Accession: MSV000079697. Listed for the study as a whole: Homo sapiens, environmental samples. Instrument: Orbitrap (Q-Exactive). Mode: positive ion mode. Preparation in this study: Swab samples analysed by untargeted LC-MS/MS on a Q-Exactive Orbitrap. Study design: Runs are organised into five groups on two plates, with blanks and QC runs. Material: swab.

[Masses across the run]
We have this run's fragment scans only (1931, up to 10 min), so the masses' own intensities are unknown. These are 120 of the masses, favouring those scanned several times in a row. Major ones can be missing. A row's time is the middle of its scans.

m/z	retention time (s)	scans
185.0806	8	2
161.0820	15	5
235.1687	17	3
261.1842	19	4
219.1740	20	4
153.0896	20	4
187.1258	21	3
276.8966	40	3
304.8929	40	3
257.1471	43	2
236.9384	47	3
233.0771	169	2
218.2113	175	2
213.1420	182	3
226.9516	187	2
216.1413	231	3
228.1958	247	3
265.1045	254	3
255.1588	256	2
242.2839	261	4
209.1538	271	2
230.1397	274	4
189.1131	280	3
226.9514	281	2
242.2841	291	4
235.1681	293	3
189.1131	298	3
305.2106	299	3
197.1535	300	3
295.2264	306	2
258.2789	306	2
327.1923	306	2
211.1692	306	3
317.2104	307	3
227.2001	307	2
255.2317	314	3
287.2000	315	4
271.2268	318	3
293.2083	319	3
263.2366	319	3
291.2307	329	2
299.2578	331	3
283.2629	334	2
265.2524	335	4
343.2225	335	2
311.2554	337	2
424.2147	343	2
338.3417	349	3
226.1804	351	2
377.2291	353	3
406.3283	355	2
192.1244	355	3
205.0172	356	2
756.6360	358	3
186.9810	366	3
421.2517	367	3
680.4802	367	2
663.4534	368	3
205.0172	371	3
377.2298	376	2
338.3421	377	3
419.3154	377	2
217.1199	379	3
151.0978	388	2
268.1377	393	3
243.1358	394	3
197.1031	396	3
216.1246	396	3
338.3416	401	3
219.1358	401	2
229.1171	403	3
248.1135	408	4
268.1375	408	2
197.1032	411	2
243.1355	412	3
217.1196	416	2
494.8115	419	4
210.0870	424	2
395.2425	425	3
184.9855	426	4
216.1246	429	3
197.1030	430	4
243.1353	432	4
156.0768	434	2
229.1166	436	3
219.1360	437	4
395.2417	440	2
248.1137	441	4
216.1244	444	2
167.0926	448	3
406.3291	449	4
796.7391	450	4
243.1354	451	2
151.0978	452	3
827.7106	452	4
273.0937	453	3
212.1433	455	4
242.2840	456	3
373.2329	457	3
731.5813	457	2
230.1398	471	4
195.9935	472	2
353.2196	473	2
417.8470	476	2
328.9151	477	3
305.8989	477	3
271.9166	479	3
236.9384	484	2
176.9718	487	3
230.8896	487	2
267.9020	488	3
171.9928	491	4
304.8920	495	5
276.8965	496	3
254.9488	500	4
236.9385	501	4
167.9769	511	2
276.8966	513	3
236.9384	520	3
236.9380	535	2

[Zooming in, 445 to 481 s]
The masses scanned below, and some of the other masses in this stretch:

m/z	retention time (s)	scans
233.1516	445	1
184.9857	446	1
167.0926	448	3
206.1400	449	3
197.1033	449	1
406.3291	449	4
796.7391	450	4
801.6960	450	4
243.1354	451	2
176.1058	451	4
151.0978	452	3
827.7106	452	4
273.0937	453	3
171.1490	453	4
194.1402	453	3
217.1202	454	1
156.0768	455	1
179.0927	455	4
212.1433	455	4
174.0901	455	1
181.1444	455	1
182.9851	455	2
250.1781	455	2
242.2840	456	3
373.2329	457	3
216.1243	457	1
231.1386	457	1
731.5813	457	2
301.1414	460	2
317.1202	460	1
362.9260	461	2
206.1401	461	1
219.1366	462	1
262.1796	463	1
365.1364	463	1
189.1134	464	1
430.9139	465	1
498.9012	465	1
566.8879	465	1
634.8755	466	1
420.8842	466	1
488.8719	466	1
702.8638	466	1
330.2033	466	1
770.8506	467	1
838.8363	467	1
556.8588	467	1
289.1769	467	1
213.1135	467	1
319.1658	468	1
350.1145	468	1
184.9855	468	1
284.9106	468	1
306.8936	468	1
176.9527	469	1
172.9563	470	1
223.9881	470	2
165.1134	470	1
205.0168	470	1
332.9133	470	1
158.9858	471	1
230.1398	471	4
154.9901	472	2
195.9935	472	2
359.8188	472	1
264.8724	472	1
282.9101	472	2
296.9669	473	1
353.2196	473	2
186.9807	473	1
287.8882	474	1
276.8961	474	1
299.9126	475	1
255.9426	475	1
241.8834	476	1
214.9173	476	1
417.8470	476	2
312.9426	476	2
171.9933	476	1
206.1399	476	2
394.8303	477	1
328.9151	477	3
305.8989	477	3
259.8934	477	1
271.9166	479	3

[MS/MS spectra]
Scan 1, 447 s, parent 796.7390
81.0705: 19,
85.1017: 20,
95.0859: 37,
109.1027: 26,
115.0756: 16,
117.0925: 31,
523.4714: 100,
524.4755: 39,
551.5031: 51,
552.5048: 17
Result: triacylglycerol; TG 46:0; C49H94O6; [M+NH4]+.
Peaks:
  81.0705 C6H9+
  85.1017 C6H13+
  95.0859 C7H11+
  115.0756 C6H11O2+
  551.5031 C35H67O4+

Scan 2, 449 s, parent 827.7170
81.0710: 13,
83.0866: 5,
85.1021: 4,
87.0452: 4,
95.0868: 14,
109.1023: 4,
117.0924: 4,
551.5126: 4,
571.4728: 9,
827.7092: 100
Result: By mass alone: 109.1023 C8H13+, 87.0452 C4H7O2+, 85.1021 C6H13+, 83.0866 C6H11+. No formula scored well. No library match.

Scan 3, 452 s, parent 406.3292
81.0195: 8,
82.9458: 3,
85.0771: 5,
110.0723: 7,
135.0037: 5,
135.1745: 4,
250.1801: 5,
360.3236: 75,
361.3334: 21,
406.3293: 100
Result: Likely formula C23H45NO3 ([M+Na]+, ion C23H45NNaO3+). A better scan would help confirm this.
Peaks:
  360.3236 C22H43NNaO+ loss of CH2O2
  406.3293 precursor
Ranked candidates for C23H45NO3 [M+Na]+:
  Serinolamide A, CCCCCCCCCCCCCC=CCCC(=O)N(C)C(CO)COC 0.26
  11-(dodecanoylamino)undecanoic acid, CCCCCCCCCCCC(=O)NCCCCCCCCCCC(=O)O 0.03
  none of these 0.71

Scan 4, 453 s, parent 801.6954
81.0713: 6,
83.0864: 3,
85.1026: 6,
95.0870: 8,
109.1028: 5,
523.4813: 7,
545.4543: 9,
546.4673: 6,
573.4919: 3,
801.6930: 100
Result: Appears at about the same time as scan 1, and the two masses fit one molecule, C49H94O6, as [M+NH4]+ there and [M+Na]+ here. So this ion is probably C49H94NaO6+.

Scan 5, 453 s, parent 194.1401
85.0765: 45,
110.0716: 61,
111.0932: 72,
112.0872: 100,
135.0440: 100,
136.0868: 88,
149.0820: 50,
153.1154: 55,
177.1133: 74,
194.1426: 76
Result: Ion formula C9H16N5+; adduct and structure open.

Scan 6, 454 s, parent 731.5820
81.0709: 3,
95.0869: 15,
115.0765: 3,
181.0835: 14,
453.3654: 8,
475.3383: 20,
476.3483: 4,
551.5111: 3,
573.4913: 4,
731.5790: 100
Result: By mass alone: 115.0765 C6H11O2+, 81.0709 C6H9+. No formula scored well. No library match.

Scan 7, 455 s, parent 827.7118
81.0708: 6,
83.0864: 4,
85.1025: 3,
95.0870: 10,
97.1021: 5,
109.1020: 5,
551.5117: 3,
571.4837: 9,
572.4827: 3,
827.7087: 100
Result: By mass alone: 109.1020 C8H13+, 97.1021 C7H13+, 83.0864 C6H11+, 81.0708 C6H9+. No formula scored well. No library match.

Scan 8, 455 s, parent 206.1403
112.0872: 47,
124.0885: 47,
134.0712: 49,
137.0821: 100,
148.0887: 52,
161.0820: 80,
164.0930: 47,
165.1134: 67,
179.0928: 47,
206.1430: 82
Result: Precursor loses C3H6 to 164.0930, C2H7N to 161.0820. Candidate ion formulas, none certain: C10H16N5+ 0.68. Assuming C10H16N5+: assigned ions: 165.1134 C8H13N4+, 164.0930 C7H10N5+, 161.0820 C8H9N4+, 137.0821 C6H9N4+, 134.0712 C7H8N3+, 112.0872 C5H10N3+. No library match.

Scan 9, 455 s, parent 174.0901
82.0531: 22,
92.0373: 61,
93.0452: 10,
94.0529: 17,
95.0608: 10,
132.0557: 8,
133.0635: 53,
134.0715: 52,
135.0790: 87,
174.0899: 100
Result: By mass alone: 134.0715 C7H8N3+, 132.0557 C7H6N3+. No formula scored well. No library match.

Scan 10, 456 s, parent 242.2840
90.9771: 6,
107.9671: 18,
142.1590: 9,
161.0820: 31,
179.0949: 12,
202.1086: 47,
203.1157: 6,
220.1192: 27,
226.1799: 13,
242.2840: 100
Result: Tentative composition C16H36N+. Much of the strong signal is not assigned to this ion.

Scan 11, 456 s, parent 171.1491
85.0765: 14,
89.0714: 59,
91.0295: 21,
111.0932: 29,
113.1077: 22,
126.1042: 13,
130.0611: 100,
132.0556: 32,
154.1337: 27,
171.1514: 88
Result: By mass alone: 113.1077 C6H13N2+, 89.0714 C3H9N2O+, 85.0765 C4H9N2+. No formula scored well. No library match.

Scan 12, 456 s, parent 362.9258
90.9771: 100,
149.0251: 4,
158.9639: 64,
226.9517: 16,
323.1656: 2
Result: Likely salt cluster ion.

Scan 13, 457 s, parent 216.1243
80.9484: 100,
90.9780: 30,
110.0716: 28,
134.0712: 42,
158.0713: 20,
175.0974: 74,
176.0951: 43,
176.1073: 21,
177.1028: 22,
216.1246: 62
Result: Ion formula C11H14N5+; adduct and structure open. This ion alone may not settle the call.

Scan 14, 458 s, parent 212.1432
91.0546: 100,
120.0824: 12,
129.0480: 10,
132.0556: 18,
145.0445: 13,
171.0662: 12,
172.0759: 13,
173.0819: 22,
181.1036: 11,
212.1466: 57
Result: By mass alone: 91.0546 C7H7+. Often a marker: 91.0546 (benzyl or tropylium); isomers are possible. No formula scored well. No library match.

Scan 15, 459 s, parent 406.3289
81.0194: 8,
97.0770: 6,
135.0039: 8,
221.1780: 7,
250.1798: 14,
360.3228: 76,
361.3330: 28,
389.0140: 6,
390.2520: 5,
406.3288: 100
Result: Tentative composition C23H45NNaO3+. A better scan would help confirm this.

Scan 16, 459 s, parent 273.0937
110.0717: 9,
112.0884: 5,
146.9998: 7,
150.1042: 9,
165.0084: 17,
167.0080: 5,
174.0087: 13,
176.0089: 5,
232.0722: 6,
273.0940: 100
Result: No formula scored well. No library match.

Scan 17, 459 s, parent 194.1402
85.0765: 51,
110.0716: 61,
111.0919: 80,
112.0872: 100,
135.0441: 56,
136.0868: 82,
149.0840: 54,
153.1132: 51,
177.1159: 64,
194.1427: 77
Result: Precursor loses C2H7N to 149.0840. Candidate ion formulas, none certain: C9H16N5+ 0.75. Top candidate: [M+H]+ of C9H15N5. Assuming C9H16N5+: assigned ions: 153.1132 C7H13N4+, 136.0868 C7H10N3+, 112.0872 C5H10N3+, 111.0919 C6H11N2+, 110.0716 C5H8N3+, 85.0765 C4H9N2+. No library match.

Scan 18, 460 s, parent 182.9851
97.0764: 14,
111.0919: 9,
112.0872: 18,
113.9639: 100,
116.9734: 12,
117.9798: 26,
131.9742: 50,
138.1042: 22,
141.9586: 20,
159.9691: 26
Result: Likely inorganic or metal-containing ion.

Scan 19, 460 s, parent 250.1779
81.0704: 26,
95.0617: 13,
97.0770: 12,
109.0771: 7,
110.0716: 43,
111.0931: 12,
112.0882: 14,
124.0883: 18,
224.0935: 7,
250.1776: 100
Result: By mass alone: 81.0704 C6H9+. No formula scored well. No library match.

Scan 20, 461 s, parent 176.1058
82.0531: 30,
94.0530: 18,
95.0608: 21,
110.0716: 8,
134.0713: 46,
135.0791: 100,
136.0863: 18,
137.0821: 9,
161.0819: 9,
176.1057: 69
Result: By mass alone: 134.0713 C7H8N3+, 110.0716 C5H8N3+. No formula scored well. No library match.

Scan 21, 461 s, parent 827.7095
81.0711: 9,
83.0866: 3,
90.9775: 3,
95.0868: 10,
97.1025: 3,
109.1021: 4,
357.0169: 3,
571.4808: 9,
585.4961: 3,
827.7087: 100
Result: By mass alone: 109.1021 C8H13+, 83.0866 C6H11+. No formula scored well. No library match.

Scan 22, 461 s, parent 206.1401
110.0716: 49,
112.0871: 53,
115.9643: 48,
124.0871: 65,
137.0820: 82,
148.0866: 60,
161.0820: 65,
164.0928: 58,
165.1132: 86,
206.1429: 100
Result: Precursor loses C3H6 to 164.0928, C2H7N to 161.0820. By mass alone: 124.0871 C6H10N3+, 112.0871 C5H10N3+, 110.0716 C5H8N3+. Often a marker: 110.0716 (histidine immonium); isomers are possible. No formula scored well. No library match.

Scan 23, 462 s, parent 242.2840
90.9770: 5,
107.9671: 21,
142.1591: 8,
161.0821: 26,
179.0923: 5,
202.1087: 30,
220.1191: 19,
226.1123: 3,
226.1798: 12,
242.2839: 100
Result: Tentative composition C16H36N+. Much of the strong signal is not assigned to this ion.

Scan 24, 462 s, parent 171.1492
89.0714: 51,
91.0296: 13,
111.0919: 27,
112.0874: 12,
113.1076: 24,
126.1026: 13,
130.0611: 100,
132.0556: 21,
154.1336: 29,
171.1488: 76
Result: Tentative composition C9H19N2O+. A better scan would help confirm this.

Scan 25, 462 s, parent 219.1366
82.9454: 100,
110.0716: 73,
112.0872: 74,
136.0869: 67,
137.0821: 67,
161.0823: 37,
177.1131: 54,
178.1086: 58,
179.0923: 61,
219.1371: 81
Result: Possibly a dimer of the ion at 110.0716. By mass alone: 136.0869 C7H10N3+, 112.0872 C5H10N3+, 110.0716 C5H8N3+. Often a marker: 110.0716 (histidine immonium); isomers are possible. No formula scored well. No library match.

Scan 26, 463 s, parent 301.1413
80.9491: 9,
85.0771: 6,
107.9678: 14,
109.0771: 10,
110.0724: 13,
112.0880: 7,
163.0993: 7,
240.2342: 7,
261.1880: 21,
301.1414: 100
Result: Ion formula C16H22NaO4+; adduct and structure open. This ion alone may not settle the call.

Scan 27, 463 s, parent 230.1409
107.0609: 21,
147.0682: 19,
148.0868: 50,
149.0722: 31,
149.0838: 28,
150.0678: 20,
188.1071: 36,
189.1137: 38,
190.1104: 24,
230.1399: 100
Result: Tentative composition C12H16N5+. A better scan would help confirm this.
Peaks:
  107.0609 C6H7N2+ loss of C6H9N3
  148.0868 C8H10N3+ loss of C4H6N2
  188.1071 C10H12N4+•
  189.1137 C10H13N4+ loss of C2H3N
  190.1104 C9H12N5+ loss of C3H4
  230.1399 precursor

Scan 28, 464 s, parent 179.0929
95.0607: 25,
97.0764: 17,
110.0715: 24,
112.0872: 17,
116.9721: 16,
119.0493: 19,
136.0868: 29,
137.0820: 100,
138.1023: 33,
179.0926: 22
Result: Likely formula C8H10N4O ([M+H]+, ion C8H11N4O+).
Peaks:
  95.0607 C5H7N2+ loss of C3H4N2O
  97.0764 C5H9N2+ loss of C3H2N2O
  110.0715 C5H8N3+ loss of C3H3NO
  112.0872 C5H10N3+ loss of C3HNO
  136.0868 C7H10N3+ loss of HNCO
  137.0820 C6H9N4+ loss of C2H2O
  179.0926 precursor

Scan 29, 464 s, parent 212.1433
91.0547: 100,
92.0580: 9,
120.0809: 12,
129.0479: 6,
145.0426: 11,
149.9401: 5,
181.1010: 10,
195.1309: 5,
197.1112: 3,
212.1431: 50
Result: [M+H]+ of C15H17N; a weak lead is dibemethine, CN(Cc1ccccc1)Cc1ccccc1 or something close to it.
Peaks:
  91.0547 C7H7+ loss of C8H11N
  120.0809 C8H10N+ loss of C7H8
  181.1010 C14H13+ loss of CH5N
  212.1431 precursor
Ranked candidates for C15H17N [M+H]+:
  dibemethine, CN(Cc1ccccc1)Cc1ccccc1 0.46
  none of these 0.54

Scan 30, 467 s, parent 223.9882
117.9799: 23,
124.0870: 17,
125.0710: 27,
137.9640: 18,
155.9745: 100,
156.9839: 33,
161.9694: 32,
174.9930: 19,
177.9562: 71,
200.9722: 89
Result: Likely inorganic or metal-containing ion.

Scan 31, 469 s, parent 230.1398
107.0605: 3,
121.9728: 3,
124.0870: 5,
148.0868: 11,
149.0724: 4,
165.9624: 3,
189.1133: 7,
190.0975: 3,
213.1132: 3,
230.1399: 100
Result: Ion formula C12H16N5+; adduct and structure open. Likely class: Diazines. A better scan would help confirm this.
Peaks:
  107.0605 C6H7N2+ loss of C6H9N3
  124.0870 C6H10N3+ loss of C6H6N2
  148.0868 C8H10N3+ loss of C4H6N2
  189.1133 C10H13N4+ loss of C2H3N
  230.1399 precursor

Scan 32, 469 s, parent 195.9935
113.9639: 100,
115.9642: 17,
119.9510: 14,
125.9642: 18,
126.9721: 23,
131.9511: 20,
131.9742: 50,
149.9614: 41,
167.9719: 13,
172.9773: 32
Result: Likely inorganic or metal-containing ion.

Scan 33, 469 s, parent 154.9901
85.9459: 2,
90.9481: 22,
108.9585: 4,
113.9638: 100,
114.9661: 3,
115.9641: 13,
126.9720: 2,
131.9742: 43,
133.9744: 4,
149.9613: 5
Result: Likely inorganic or metal-containing ion.

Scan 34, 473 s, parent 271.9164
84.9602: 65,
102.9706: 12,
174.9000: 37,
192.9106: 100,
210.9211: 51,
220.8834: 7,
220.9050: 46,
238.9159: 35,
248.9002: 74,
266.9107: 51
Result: Likely inorganic or metal-containing ion.

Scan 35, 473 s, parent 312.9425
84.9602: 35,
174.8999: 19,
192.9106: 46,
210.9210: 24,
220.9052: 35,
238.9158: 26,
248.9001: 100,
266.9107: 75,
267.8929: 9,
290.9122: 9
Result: Likely inorganic or metal-containing ion.

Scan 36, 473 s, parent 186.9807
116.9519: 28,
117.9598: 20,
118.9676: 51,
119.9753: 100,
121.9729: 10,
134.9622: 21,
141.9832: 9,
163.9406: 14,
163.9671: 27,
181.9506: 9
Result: Likely inorganic or metal-containing ion.

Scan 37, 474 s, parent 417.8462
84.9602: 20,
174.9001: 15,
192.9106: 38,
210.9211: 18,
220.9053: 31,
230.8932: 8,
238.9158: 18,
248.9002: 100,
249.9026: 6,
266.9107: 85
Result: Likely inorganic or metal-containing ion.

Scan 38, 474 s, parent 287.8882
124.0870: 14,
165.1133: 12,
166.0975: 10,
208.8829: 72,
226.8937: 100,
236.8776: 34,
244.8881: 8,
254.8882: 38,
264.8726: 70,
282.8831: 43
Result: Likely inorganic or metal-containing ion.

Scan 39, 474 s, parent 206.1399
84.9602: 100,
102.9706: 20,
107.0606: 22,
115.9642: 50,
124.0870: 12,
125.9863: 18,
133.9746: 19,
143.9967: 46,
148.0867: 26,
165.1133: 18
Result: Ion formula C10H16N5+; adduct and structure open. A better scan would help confirm this. Much of the strong signal is not assigned to this ion.

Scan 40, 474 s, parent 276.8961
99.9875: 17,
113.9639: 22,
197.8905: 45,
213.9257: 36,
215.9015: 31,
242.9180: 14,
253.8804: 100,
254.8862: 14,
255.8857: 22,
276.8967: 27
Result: Likely inorganic or metal-containing ion.

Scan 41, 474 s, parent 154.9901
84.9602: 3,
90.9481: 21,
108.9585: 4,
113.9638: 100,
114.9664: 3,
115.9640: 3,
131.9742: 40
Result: Likely inorganic or metal-containing ion.

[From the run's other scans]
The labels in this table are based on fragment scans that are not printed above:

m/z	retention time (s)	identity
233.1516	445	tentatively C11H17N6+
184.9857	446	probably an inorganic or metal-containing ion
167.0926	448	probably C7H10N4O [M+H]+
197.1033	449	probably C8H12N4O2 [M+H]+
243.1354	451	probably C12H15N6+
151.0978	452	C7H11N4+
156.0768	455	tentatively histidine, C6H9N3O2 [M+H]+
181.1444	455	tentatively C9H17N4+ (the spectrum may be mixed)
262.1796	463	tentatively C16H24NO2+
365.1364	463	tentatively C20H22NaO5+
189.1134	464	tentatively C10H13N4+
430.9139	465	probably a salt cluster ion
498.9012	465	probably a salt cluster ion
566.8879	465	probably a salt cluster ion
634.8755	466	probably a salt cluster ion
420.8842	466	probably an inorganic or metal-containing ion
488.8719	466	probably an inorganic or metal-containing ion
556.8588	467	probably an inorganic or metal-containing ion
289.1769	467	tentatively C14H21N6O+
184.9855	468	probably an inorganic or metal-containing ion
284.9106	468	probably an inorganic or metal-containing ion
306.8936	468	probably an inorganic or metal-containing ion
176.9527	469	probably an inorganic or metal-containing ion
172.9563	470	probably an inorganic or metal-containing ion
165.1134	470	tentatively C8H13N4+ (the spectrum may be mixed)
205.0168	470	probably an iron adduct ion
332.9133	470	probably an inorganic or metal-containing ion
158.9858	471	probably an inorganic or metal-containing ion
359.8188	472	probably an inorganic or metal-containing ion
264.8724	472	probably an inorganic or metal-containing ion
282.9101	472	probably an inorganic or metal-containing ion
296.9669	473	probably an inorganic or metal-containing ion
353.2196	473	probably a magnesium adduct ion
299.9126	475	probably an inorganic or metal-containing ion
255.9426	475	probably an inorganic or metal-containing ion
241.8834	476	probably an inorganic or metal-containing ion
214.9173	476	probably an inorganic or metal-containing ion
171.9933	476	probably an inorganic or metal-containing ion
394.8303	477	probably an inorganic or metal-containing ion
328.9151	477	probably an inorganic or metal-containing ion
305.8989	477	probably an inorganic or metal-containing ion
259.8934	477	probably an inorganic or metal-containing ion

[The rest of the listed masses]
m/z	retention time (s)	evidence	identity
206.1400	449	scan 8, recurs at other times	unknown (perhaps background, or a peak's tail)
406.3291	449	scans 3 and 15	probably C23H45NO3 [M+Na]+
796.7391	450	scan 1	TG 46:0, C49H94O6 [M+NH4]+
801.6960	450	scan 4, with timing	probably [M+Na]+ of the molecule that gives 796.7391 (TG 46:0)
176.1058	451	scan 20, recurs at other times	unknown (perhaps background, or a peak's tail)
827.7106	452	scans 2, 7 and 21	unknown
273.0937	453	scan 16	unknown
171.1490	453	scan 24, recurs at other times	tentatively C9H19N2O+ (perhaps background, or a peak's tail)
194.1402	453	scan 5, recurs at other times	probably C9H16N5+ (perhaps background, or a peak's tail)
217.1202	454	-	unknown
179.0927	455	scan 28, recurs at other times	probably C8H10N4O [M+H]+ (perhaps background, or a peak's tail)
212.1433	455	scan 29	tentatively dibemethine or an isomer, C15H17N [M+H]+
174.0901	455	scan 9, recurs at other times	unknown (perhaps background, or a peak's tail)
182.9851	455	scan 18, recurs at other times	probably an inorganic or metal-containing ion (perhaps background, or a peak's tail)
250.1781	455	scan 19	unknown
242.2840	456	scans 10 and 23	tentatively C16H36N+ (the spectrum may be mixed)
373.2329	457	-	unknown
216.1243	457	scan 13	probably C11H14N5+
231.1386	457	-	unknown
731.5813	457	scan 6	unknown
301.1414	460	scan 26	probably C16H22NaO4+
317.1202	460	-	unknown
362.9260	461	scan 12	probably a salt cluster ion
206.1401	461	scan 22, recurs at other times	unknown (perhaps background, or a peak's tail)
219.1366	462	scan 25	unknown
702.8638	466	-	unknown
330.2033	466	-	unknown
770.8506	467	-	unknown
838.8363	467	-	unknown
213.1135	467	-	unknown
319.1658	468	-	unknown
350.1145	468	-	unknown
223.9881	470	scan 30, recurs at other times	probably an inorganic or metal-containing ion (perhaps background, or a peak's tail)
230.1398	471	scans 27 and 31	tentatively C12H16N5+
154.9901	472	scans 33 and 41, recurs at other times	probably an inorganic or metal-containing ion (perhaps background, or a peak's tail)
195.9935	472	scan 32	probably an inorganic or metal-containing ion
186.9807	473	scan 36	probably an inorganic or metal-containing ion
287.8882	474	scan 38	probably an inorganic or metal-containing ion
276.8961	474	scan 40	probably an inorganic or metal-containing ion
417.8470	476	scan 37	probably an inorganic or metal-containing ion
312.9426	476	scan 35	probably an inorganic or metal-containing ion
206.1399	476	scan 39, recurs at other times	probably C10H16N5+ (the spectrum may be mixed) (perhaps background, or a peak's tail)
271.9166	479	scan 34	probably an inorganic or metal-containing ion

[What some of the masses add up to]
- At 450 s, 2 masses probably come from one molecule, TG 46:0 (C49H94O6): 796.7391 [M+NH4]+ and 801.6960 [M+Na]+.